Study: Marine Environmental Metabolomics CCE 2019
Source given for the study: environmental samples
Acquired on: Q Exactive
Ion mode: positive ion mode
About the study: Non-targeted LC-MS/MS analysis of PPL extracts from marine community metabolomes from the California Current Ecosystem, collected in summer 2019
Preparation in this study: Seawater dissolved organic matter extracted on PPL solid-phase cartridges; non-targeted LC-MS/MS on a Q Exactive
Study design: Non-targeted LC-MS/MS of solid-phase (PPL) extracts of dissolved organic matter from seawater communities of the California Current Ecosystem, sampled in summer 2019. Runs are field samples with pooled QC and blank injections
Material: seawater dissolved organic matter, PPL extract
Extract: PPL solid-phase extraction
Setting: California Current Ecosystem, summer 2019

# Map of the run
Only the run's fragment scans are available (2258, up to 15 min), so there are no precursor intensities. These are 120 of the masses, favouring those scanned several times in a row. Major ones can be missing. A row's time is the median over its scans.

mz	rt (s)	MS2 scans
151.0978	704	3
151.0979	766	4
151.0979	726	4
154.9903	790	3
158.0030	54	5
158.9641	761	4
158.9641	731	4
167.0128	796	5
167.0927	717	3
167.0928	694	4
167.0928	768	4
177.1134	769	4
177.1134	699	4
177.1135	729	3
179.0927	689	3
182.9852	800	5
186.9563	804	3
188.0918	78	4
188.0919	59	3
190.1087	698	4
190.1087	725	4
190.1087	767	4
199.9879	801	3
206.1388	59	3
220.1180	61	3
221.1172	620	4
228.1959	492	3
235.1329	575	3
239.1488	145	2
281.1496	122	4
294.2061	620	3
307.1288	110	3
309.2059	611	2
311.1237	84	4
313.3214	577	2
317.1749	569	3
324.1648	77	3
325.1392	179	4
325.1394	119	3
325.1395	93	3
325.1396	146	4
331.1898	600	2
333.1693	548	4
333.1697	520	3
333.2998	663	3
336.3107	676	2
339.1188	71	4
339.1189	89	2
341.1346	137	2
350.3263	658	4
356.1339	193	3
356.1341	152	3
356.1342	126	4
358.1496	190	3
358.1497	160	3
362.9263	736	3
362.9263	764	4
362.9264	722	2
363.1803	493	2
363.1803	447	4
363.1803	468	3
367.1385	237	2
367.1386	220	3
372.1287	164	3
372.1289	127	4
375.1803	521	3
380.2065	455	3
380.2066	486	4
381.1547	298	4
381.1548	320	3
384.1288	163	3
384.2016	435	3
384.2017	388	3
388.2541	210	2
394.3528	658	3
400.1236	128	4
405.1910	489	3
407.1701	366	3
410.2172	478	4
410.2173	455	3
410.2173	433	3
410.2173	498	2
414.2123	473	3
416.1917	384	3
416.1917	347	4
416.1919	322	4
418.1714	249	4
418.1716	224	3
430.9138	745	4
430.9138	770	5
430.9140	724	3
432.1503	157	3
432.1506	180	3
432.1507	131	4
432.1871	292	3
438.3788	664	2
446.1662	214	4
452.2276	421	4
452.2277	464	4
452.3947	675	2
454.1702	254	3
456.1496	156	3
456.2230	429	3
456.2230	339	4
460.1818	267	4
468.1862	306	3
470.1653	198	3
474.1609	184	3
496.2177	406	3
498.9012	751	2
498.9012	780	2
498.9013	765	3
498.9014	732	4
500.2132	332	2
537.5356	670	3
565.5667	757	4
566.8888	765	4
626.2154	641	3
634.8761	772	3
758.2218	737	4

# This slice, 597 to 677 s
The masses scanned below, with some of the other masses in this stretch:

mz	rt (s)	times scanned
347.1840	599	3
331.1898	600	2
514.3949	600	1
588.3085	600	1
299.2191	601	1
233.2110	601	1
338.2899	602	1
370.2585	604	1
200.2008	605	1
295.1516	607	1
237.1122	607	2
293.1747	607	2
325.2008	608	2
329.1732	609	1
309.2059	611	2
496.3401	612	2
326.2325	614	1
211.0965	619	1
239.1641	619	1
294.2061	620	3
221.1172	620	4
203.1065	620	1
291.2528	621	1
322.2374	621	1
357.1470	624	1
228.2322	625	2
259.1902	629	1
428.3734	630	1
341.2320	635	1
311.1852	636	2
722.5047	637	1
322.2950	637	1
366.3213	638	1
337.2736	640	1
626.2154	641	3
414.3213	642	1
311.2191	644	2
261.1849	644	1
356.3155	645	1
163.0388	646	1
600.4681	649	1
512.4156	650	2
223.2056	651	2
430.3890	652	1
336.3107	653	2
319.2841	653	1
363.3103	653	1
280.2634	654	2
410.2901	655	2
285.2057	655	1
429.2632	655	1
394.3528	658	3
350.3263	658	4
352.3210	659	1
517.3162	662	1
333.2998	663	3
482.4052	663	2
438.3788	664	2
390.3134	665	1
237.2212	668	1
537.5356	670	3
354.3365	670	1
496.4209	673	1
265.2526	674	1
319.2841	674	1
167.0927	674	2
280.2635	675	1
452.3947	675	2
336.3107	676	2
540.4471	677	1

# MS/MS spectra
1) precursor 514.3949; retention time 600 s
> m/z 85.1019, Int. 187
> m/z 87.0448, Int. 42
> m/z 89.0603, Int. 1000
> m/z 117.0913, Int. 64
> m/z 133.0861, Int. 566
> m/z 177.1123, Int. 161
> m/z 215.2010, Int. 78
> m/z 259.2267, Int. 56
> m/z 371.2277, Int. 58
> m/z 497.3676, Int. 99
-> Tentatively CCCCCCCCCOCCOCCOCCOCCOCCOCCOCCOCCO (C25H52O9, [M+NH4]+). Confidence 0.65. Likely class: Organooxygen compounds.
Possible structures for C25H52O9 [M+NH4]+ (probability):
- CCCCCCCCCOCCOCCOCCOCCOCCOCCOCCOCCO, p=0.65
- not listed, p=0.35
Peak formulas, by exact mass:
- m/z 85.1019 C6H13+
- m/z 87.0448 C4H7O2+
- m/z 89.0603 C4H9O2+
- m/z 117.0913 C6H13O2+
- m/z 133.0861 C6H13O3+
- m/z 177.1123 C8H17O4+
- m/z 215.2010 C13H27O2+
- m/z 259.2267 C15H31O3+
- m/z 371.2277 C16H35O9+

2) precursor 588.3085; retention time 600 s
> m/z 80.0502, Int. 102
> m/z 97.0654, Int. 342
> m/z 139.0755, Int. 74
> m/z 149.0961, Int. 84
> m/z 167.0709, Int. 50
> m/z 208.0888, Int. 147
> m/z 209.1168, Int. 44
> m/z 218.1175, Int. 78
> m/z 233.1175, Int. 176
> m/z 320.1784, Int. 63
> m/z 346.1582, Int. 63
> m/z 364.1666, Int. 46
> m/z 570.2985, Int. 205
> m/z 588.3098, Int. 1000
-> Tentatively the lipid LPC 22:7 (C30H48NO7P, [M+Na]+). This ion alone may not settle the call. Confidence 0.58.
Peak formulas, by exact mass:
- m/z 80.0502 C5H6N+
- m/z 97.0654 C6H9O+
- m/z 139.0755 C8H11O2+
- m/z 149.0961 C10H13O+
- m/z 167.0709 C9H11O3+
- m/z 218.1175 C13H16NO2+
- m/z 233.1175 C14H17O3+
- m/z 346.1582 C19H25NO3P+
- m/z 364.1666 C17H28NNaO4P+
- m/z 570.2985 C30H46NNaO6P+
- m/z 588.3098 C30H48NNaO7P+ (precursor)

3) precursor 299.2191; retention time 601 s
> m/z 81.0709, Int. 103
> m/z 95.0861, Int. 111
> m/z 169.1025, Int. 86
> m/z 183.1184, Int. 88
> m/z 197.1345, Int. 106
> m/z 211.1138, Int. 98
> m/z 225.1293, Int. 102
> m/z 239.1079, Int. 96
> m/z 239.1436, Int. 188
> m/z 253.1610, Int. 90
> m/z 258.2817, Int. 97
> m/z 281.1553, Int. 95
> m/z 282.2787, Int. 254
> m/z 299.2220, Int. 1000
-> Fragments with one fitting formula: 95.0861 C7H11+.

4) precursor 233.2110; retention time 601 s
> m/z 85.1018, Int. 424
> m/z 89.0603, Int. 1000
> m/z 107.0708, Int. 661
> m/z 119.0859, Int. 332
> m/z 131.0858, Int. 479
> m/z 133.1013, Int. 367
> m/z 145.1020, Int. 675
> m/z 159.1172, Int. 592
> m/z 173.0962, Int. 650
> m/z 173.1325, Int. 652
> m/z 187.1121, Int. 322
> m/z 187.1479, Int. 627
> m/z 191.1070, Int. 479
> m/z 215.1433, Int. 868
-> Tentatively 2-(2-nonoxyethoxy)ethanol, CCCCCCCCCOCCOCCO or a related isomer (C13H28O3, [M+H]+).

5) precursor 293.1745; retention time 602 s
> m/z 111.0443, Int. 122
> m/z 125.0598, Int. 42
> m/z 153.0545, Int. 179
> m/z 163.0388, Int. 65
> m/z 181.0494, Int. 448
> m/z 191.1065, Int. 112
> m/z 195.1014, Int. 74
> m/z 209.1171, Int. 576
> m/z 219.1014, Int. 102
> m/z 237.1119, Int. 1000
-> C17H25O4+; most likely C17H24O4 as [M+H]+. No structure assigned. Confidence 0.84.
Peak formulas, by exact mass:
- m/z 111.0443 C6H7O2+
- m/z 125.0598 C7H9O2+
- m/z 153.0545 C8H9O3+
- m/z 163.0388 C9H7O3+
- m/z 181.0494 C9H9O4+
- m/z 191.1065 C12H15O2+
- m/z 195.1014 C11H15O3+
- m/z 209.1171 C12H17O3+
- m/z 219.1014 C13H15O3+
- m/z 237.1119 C13H17O4+

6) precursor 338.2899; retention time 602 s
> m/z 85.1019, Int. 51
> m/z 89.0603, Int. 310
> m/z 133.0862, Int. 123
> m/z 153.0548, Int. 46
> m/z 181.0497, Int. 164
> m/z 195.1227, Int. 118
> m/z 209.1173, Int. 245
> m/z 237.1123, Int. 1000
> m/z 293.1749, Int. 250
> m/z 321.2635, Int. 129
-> C17H40NO5+; most likely C17H36O5 as [M+NH4]+. No structure assigned. Much of the strong signal is not assigned to this ion.

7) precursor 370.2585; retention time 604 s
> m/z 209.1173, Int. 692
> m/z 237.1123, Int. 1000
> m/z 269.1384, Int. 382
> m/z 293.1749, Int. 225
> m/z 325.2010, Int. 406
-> Ion formula probably C20H36NO5+. Confidence 0.58.
Peak formulas, by exact mass:
- m/z 209.1173 C12H17O3+
- m/z 269.1384 C14H21O5+
- m/z 293.1749 C17H25O4+
- m/z 325.2010 C18H29O5+

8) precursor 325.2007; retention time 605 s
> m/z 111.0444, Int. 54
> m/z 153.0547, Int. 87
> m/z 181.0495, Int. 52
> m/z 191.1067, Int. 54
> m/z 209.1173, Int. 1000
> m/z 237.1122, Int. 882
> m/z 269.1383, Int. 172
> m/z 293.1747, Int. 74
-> C18H29O5+; most likely C18H28O5 as [M+H]+. No structure assigned. Confidence 0.84.
Peak formulas, by exact mass:
- m/z 111.0444 C6H7O2+
- m/z 153.0547 C8H9O3+
- m/z 181.0495 C9H9O4+
- m/z 191.1067 C12H15O2+
- m/z 209.1173 C12H17O3+
- m/z 237.1122 C13H17O4+
- m/z 269.1383 C14H21O5+
- m/z 293.1747 C17H25O4+

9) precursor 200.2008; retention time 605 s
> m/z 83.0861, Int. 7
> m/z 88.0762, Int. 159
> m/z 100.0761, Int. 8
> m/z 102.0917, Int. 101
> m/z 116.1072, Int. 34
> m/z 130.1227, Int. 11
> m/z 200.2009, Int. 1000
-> Likely Dodecanamide, CCCCCCCCCCCC(N)=O or a close isomer (C12H25NO, [M+H]+). Confidence 0.82. Likely class: Fatty Acyls.
Peak formulas, by exact mass:
- m/z 83.0861 C6H11+
- m/z 88.0762 C4H10NO+
- m/z 100.0761 C5H10NO+
- m/z 102.0917 C5H12NO+
- m/z 116.1072 C6H14NO+
- m/z 130.1227 C7H16NO+
- m/z 200.2009 C12H26NO+ (precursor)

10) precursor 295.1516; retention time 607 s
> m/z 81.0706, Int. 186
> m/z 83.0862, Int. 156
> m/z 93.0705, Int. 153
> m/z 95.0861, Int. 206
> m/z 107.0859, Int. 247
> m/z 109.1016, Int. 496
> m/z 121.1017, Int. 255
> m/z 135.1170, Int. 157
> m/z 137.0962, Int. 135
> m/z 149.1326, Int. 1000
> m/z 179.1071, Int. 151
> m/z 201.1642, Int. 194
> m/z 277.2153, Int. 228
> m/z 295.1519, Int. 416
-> Ion formula probably C14H24NaO5+. This ion alone may not settle the call. Confidence 0.72.
Peak formulas, by exact mass:
- m/z 81.0706 C6H9+
- m/z 83.0862 C6H11+
- m/z 93.0705 C7H9+
- m/z 95.0861 C7H11+
- m/z 107.0859 C8H11+
- m/z 109.1016 C8H13+
- m/z 121.1017 C9H13+
- m/z 135.1170 C10H15+
- m/z 137.0962 C9H13O+
- m/z 149.1326 C11H17+
- m/z 179.1071 C11H15O2+
- m/z 295.1519 C14H24NaO5+ (precursor)

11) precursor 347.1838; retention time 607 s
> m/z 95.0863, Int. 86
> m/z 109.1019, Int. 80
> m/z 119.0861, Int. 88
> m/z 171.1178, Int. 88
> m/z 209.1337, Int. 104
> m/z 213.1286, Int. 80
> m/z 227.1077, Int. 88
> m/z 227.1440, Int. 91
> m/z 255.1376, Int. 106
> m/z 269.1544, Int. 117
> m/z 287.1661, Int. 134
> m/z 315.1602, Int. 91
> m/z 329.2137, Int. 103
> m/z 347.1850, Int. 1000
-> Ion formula C20H27O5+; adduct and structure open. Confidence 1.00.
Peak formulas, by exact mass:
- m/z 95.0863 C7H11+
- m/z 109.1019 C8H13+
- m/z 119.0861 C9H11+
- m/z 171.1178 C13H15+
- m/z 209.1337 C16H17+
- m/z 213.1286 C15H17O+
- m/z 227.1077 C15H15O2+
- m/z 227.1440 C16H19O+
- m/z 269.1544 C18H21O2+
- m/z 315.1602 C19H23O4+
- m/z 347.1850 C20H27O5+ (precursor)

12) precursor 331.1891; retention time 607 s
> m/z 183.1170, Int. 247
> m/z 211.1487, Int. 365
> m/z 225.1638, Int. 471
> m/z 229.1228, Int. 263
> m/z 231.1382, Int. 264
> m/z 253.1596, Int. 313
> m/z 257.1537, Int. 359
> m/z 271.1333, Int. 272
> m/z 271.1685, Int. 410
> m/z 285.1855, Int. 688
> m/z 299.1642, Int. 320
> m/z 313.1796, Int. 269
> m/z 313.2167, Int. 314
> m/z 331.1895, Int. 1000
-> Ion formula C20H27O4+; adduct and structure open. A better scan would help confirm this. Confidence 0.95.
Peak formulas, by exact mass:
- m/z 183.1170 C14H15+
- m/z 211.1487 C16H19+
- m/z 225.1638 C17H21+
- m/z 229.1228 C15H17O2+
- m/z 231.1382 C15H19O2+
- m/z 253.1596 C18H21O+
- m/z 257.1537 C17H21O2+
- m/z 271.1333 C17H19O3+
- m/z 285.1855 C19H25O2+
- m/z 299.1642 C19H23O3+
- m/z 313.1796 C20H25O3+
- m/z 331.1895 C20H27O4+ (precursor)

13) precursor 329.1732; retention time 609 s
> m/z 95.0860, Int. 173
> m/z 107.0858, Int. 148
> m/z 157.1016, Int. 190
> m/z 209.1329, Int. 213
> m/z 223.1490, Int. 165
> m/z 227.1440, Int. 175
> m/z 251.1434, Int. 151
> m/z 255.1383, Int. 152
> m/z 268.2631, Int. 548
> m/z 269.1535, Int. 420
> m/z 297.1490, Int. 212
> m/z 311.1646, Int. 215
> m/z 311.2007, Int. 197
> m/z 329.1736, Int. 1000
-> Precursor loses H2O to 311.1646, C2H4O2 to 269.1535. Fragments with one fitting formula: 157.1016 C12H13+, 107.0858 C8H11+, 95.0860 C7H11+.

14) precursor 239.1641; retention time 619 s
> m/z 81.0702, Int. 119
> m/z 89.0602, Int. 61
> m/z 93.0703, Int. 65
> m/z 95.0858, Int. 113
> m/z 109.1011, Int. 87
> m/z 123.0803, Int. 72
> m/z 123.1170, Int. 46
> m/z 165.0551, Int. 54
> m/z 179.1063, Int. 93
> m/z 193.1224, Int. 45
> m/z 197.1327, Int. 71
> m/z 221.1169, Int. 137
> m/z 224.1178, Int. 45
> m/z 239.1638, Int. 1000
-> C14H23O3+; most likely C14H22O3 as [M+H]+. No structure assigned. Confidence 0.80.
Peak formulas, by exact mass:
- m/z 81.0702 C6H9+
- m/z 93.0703 C7H9+
- m/z 95.0858 C7H11+
- m/z 109.1011 C8H13+
- m/z 123.0803 C8H11O+
- m/z 123.1170 C9H15+
- m/z 179.1063 C11H15O2+
- m/z 193.1224 C12H17O2+
- m/z 239.1638 C14H23O3+ (precursor)

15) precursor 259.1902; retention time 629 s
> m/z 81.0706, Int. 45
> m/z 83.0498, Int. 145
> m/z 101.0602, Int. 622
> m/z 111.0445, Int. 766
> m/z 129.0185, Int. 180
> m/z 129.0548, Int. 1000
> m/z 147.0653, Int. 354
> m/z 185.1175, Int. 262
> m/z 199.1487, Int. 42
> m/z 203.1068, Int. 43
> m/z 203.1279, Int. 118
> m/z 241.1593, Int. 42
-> Level 2: dibutyladipate | C14H26O4 | [M+H]+ | CCCCOC(=O)CCCCC(=O)OCCCC Regioisomers cannot be ruled out by MS2.
Peak formulas, by exact mass:
- m/z 83.0498 C5H7O+
- m/z 101.0602 C5H9O2+
- m/z 111.0445 C6H7O2+
- m/z 129.0548 C6H9O3+
- m/z 147.0653 C6H11O4+
- m/z 185.1175 C10H17O3+
- m/z 203.1279 C10H19O4+

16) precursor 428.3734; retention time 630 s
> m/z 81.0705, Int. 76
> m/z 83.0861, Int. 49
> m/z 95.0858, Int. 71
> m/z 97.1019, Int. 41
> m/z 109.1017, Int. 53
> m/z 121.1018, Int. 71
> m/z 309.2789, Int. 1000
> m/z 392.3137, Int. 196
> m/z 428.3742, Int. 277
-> C25H50NO4+; most likely C25H50NO4 as [M]+. No structure assigned. Confidence 0.76.
Possible structures for C25H50NO4 [M]+ (probability):
- CCCCCCCCC=CCCCCCCCC(=O)OCC[N+](C)(CCO)CCO, p=0.17
- not listed, p=0.83
Peak formulas, by exact mass:
- m/z 81.0705 C6H9+
- m/z 83.0861 C6H11+
- m/z 95.0858 C7H11+
- m/z 97.1019 C7H13+
- m/z 109.1017 C8H13+
- m/z 121.1018 C9H13+
- m/z 309.2789 C20H37O2+
- m/z 428.3742 C25H50NO4+ (precursor)

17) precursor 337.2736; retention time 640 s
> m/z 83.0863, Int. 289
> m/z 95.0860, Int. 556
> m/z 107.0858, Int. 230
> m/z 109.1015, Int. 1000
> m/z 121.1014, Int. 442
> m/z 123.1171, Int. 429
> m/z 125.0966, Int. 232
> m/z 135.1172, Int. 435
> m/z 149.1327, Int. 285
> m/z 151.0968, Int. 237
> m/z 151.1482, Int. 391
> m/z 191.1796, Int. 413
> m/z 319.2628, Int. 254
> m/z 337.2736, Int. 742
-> C21H37O3+; most likely C21H36O3 as [M+H]+. No structure assigned. Confidence 0.83.
Peak formulas, by exact mass:
- m/z 83.0863 C6H11+
- m/z 95.0860 C7H11+
- m/z 107.0858 C8H11+
- m/z 109.1015 C8H13+
- m/z 121.1014 C9H13+
- m/z 123.1171 C9H15+
- m/z 125.0966 C8H13O+
- m/z 135.1172 C10H15+
- m/z 149.1327 C11H17+
- m/z 151.1482 C11H19+
- m/z 191.1796 C14H23+
- m/z 337.2736 C21H37O3+ (precursor)

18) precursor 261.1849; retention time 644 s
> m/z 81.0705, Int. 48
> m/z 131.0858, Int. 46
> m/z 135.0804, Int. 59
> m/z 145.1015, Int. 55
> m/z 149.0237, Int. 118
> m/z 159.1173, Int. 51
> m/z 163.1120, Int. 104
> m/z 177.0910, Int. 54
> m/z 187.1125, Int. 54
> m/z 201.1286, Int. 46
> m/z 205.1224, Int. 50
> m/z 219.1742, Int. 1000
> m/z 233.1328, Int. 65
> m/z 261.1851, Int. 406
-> Ion formula C17H25O2+; adduct and structure open. Confidence 0.99.
Peak formulas, by exact mass:
- m/z 81.0705 C6H9+
- m/z 131.0858 C10H11+
- m/z 135.0804 C9H11O+
- m/z 145.1015 C11H13+
- m/z 159.1173 C12H15+
- m/z 163.1120 C11H15O+
- m/z 177.0910 C11H13O2+
- m/z 187.1125 C13H15O+
- m/z 201.1286 C14H17O+
- m/z 205.1224 C13H17O2+
- m/z 219.1742 C15H23O+
- m/z 261.1851 C17H25O2+ (precursor)

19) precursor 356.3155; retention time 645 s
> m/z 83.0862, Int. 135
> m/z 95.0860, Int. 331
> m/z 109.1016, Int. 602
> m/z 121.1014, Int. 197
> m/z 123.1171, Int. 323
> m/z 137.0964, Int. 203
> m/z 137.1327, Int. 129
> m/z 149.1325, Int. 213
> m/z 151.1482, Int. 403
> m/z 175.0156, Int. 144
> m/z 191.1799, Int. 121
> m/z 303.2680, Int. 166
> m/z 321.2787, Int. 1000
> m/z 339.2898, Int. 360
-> C21H42NO3+; most likely C21H38O3 as [M+NH4]+. No structure assigned. Confidence 0.97.
Peak formulas, by exact mass:
- m/z 83.0862 C6H11+
- m/z 95.0860 C7H11+
- m/z 109.1016 C8H13+
- m/z 121.1014 C9H13+
- m/z 123.1171 C9H15+
- m/z 137.0964 C9H13O+
- m/z 137.1327 C10H17+
- m/z 149.1325 C11H17+
- m/z 151.1482 C11H19+
- m/z 191.1799 C14H23+
- m/z 321.2787 C21H37O2+
- m/z 339.2898 C21H39O3+

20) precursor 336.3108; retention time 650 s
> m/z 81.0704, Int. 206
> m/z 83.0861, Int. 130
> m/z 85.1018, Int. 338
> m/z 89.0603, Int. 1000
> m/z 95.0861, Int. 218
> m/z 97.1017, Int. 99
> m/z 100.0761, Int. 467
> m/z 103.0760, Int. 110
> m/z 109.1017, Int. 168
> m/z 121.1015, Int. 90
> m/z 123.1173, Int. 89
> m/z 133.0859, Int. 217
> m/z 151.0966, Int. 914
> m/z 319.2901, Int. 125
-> Ion formula C18H42NO4+; adduct and structure open. Confidence 0.99. Likely class: Organooxygen compounds.
Peak formulas, by exact mass:
- m/z 81.0704 C6H9+
- m/z 83.0861 C6H11+
- m/z 85.1018 C6H13+
- m/z 95.0861 C7H11+
- m/z 97.1017 C7H13+
- m/z 103.0760 C5H11O2+
- m/z 109.1017 C8H13+
- m/z 121.1015 C9H13+
- m/z 123.1173 C9H15+
- m/z 151.0966 C6H15O4+

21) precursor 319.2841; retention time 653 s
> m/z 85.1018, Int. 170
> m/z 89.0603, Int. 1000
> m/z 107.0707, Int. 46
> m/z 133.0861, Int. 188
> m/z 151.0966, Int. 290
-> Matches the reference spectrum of Triethylene Glycol Monododecyl Ether. Formula C18H38O4, ion [M+H]+, structure CCCCCCCCCCCCOCCOCCOCCO. Chain, branch and double-bond positions are not determined.
Peak formulas, by exact mass:
- m/z 85.1018 C6H13+
- m/z 107.0707 C4H11O3+
- m/z 151.0966 C6H15O4+

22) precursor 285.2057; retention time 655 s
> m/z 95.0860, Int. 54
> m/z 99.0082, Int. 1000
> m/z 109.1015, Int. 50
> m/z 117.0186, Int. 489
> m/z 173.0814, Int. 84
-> C16H29O4+; most likely C16H28O4 as [M+H]+. No structure assigned. Confidence 0.97. Likely class: Fatty Acyls.
Peak formulas, by exact mass:
- m/z 95.0860 C7H11+
- m/z 99.0082 C4H3O3+
- m/z 109.1015 C8H13+
- m/z 117.0186 C4H5O4+
- m/z 173.0814 C8H13O4+

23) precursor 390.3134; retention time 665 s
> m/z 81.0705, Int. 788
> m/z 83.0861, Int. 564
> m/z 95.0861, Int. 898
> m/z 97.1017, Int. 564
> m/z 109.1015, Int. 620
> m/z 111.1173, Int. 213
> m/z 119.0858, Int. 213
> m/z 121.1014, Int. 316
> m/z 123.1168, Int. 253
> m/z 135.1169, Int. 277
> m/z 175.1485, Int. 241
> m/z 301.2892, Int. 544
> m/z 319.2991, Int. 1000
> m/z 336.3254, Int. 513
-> Fragments with one fitting formula: 135.1169 C10H15+, 123.1168 C9H15+, 121.1014 C9H13+, 119.0858 C9H11+, 111.1173 C8H15+, 109.1015 C8H13+, 97.1017 C7H13+, 95.0861 C7H11+, 83.0861 C6H11+, 81.0705 C6H9+.

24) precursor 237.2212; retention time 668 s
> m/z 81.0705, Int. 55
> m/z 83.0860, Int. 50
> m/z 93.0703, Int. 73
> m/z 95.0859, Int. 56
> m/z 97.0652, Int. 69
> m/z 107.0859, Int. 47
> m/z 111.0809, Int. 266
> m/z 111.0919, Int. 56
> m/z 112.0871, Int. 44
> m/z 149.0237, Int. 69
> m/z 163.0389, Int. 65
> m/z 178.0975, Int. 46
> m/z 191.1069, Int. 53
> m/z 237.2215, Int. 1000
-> Ion formula probably C16H29O+. Confidence 0.85.
Peak formulas, by exact mass:
- m/z 81.0705 C6H9+
- m/z 83.0860 C6H11+
- m/z 93.0703 C7H9+
- m/z 95.0859 C7H11+
- m/z 97.0652 C6H9O+
- m/z 107.0859 C8H11+
- m/z 111.0809 C7H11O+
- m/z 237.2215 C16H29O+ (precursor)

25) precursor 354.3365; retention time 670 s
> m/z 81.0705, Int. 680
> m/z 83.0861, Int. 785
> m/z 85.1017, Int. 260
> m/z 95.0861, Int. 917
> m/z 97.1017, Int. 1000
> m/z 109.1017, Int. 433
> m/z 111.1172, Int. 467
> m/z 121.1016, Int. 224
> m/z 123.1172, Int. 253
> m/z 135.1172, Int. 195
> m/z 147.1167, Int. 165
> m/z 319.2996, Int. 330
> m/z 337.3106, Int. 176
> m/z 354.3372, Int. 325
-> Level 3: related to the [M+H]+ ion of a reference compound, NCCCCCCCCCCCCCCCC(=O)C1CCCCC1, with +O (+15.9949 Da). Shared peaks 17, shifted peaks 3. Formula C22H43NO2, [M+H]+. The scaffold is a hypothesis.
Peak formulas, by exact mass:
- m/z 81.0705 C6H9+
- m/z 83.0861 C6H11+
- m/z 85.1017 C6H13+
- m/z 95.0861 C7H11+
- m/z 97.1017 C7H13+
- m/z 109.1017 C8H13+
- m/z 111.1172 C8H15+
- m/z 121.1016 C9H13+
- m/z 123.1172 C9H15+
- m/z 135.1172 C10H15+
- m/z 319.2996 C22H39O+
- m/z 337.3106 C22H41O2+
- m/z 354.3372 C22H44NO2+ (precursor)

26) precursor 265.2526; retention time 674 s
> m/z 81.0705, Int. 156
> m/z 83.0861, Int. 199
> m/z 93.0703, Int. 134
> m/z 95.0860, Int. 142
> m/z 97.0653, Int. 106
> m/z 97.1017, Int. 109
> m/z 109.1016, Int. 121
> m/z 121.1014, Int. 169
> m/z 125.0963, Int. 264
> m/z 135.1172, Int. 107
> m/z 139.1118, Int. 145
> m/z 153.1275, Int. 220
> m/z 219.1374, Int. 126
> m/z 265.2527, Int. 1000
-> Ion formula C18H33O+; adduct and structure open. Confidence 1.00.
Peak formulas, by exact mass:
- m/z 81.0705 C6H9+
- m/z 83.0861 C6H11+
- m/z 93.0703 C7H9+
- m/z 95.0860 C7H11+
- m/z 97.0653 C6H9O+
- m/z 97.1017 C7H13+
- m/z 109.1016 C8H13+
- m/z 121.1014 C9H13+
- m/z 125.0963 C8H13O+
- m/z 135.1172 C10H15+
- m/z 139.1118 C9H15O+
- m/z 153.1275 C10H17O+
- m/z 265.2527 C18H33O+ (precursor)

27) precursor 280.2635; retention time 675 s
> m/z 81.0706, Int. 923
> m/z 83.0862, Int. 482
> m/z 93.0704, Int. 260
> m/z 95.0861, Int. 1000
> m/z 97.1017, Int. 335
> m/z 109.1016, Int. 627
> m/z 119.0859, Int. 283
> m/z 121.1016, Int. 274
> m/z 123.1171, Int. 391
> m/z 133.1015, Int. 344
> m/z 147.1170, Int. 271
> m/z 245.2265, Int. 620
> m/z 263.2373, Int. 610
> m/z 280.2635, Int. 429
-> Probably FA 18:2 amide, C18H33NO, as [M+H]+. Confidence 0.79.
Peak formulas, by exact mass:
- m/z 81.0706 C6H9+
- m/z 83.0862 C6H11+
- m/z 93.0704 C7H9+
- m/z 95.0861 C7H11+
- m/z 97.1017 C7H13+
- m/z 109.1016 C8H13+
- m/z 119.0859 C9H11+
- m/z 121.1016 C9H13+
- m/z 123.1171 C9H15+
- m/z 133.1015 C10H13+
- m/z 147.1170 C11H15+
- m/z 245.2265 C18H29+
- m/z 263.2373 C18H31O+
- m/z 280.2635 C18H34NO+ (precursor)

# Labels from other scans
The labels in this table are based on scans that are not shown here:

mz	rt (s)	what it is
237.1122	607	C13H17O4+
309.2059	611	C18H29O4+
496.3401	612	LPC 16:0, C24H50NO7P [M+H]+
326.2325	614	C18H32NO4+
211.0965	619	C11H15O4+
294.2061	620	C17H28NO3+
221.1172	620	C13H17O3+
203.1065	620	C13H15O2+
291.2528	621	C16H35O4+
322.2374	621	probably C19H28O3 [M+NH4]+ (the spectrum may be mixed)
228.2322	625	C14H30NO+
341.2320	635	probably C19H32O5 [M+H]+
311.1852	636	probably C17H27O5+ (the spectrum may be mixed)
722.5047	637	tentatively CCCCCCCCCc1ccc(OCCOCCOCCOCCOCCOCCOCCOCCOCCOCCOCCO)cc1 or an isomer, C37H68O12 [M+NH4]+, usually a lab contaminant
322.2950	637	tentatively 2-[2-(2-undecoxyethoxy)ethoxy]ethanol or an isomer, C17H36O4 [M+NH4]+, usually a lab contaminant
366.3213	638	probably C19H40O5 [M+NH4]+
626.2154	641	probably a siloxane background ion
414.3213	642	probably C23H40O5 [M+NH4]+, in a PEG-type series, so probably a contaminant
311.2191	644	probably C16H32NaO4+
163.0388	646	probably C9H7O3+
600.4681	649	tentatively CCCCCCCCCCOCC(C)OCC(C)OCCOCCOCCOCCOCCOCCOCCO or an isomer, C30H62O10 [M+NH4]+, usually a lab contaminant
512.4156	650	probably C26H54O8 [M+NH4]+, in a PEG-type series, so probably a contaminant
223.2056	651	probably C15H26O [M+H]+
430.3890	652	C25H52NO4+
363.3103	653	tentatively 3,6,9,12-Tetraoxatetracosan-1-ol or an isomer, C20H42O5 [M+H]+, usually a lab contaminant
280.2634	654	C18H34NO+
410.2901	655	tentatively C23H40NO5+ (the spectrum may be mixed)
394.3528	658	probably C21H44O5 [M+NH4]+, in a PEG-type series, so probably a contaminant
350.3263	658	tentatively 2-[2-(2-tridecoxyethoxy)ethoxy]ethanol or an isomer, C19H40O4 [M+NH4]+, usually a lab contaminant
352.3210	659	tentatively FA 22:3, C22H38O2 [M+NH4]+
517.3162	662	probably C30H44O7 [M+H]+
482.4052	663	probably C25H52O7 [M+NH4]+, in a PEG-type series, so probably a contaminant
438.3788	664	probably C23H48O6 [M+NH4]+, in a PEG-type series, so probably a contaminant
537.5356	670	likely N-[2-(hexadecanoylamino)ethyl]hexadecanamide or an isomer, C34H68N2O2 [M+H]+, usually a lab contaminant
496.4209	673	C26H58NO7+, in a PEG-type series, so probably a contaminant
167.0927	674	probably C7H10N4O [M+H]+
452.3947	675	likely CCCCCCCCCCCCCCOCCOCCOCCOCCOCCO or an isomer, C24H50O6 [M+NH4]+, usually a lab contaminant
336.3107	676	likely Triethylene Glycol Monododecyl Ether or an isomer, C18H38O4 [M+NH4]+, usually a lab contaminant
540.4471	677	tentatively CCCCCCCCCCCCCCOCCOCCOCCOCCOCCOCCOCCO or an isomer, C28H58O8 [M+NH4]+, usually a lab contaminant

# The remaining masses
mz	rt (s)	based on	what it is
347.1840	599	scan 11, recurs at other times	C20H27O5+ (perhaps background, or a peak's tail)
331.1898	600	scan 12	probably C20H27O4+
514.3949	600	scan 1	tentatively CCCCCCCCCOCCOCCOCCOCCOCCOCCOCCOCCO, C25H52O9 [M+NH4]+, usually a lab contaminant
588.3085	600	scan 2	tentatively LPC 22:7, C30H48NO7P [M+Na]+
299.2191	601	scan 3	unlabelled
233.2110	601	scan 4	tentatively 2-(2-nonoxyethoxy)ethanol or an isomer, C13H28O3 [M+H]+, usually a lab contaminant
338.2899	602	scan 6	probably C17H36O5 [M+NH4]+ (the spectrum may be mixed)
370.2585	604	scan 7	tentatively C20H36NO5+
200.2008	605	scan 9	likely Dodecanamide or an isomer, C12H25NO [M+H]+, usually a lab contaminant
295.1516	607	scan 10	tentatively C14H24NaO5+
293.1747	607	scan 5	probably C17H24O4 [M+H]+
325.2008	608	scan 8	probably C18H28O5 [M+H]+
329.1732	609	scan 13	unlabelled
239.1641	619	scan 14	probably C14H22O3 [M+H]+
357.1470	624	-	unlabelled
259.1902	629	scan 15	putatively dibutyladipate, C14H26O4 [M+H]+, usually a lab contaminant
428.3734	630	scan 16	probably C25H50NO4 [M]+
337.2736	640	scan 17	probably C21H36O3 [M+H]+
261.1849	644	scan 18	C17H25O2+
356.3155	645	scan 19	probably C21H38O3 [M+NH4]+
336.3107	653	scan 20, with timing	probably [M+NH4]+ of the molecule that gives 319.2841 (putatively Triethylene Glycol Monododecyl Ether or an isomer), usually a lab contaminant
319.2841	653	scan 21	putatively Triethylene Glycol Monododecyl Ether or an isomer, C18H38O4 [M+H]+, usually a lab contaminant
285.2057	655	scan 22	probably C16H28O4 [M+H]+
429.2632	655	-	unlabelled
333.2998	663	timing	probably [M+H]+ of the molecule that gives 350.3263 (tentatively 2-[2-(2-tridecoxyethoxy)ethoxy]ethanol or an isomer), usually a lab contaminant
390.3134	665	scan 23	unlabelled
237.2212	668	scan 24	tentatively C16H29O+
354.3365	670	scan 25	probably C22H43NO2 [M+H]+
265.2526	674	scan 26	C18H33O+
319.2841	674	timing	probably [M+H]+ of the molecule that gives 336.3107 (likely Triethylene Glycol Monododecyl Ether or an isomer), usually a lab contaminant
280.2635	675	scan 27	likely FA 18:2 amide, C18H33NO [M+H]+

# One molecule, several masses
- At 653 s, 2 masses probably come from one molecule, putatively Triethylene Glycol Monododecyl Ether or an isomer (C18H38O4), usually a lab contaminant: 319.2841 [M+H]+ and 336.3107 [M+NH4]+.
- At 658 s, 2 masses probably come from one molecule, tentatively 2-[2-(2-tridecoxyethoxy)ethoxy]ethanol or an isomer (C19H40O4), usually a lab contaminant: 350.3263 [M+NH4]+ and 333.2998 [M+H]+.
- At 676 s, 2 masses probably come from one molecule, likely Triethylene Glycol Monododecyl Ether or an isomer (C18H38O4), usually a lab contaminant: 336.3107 [M+NH4]+ and 319.2841 [M+H]+.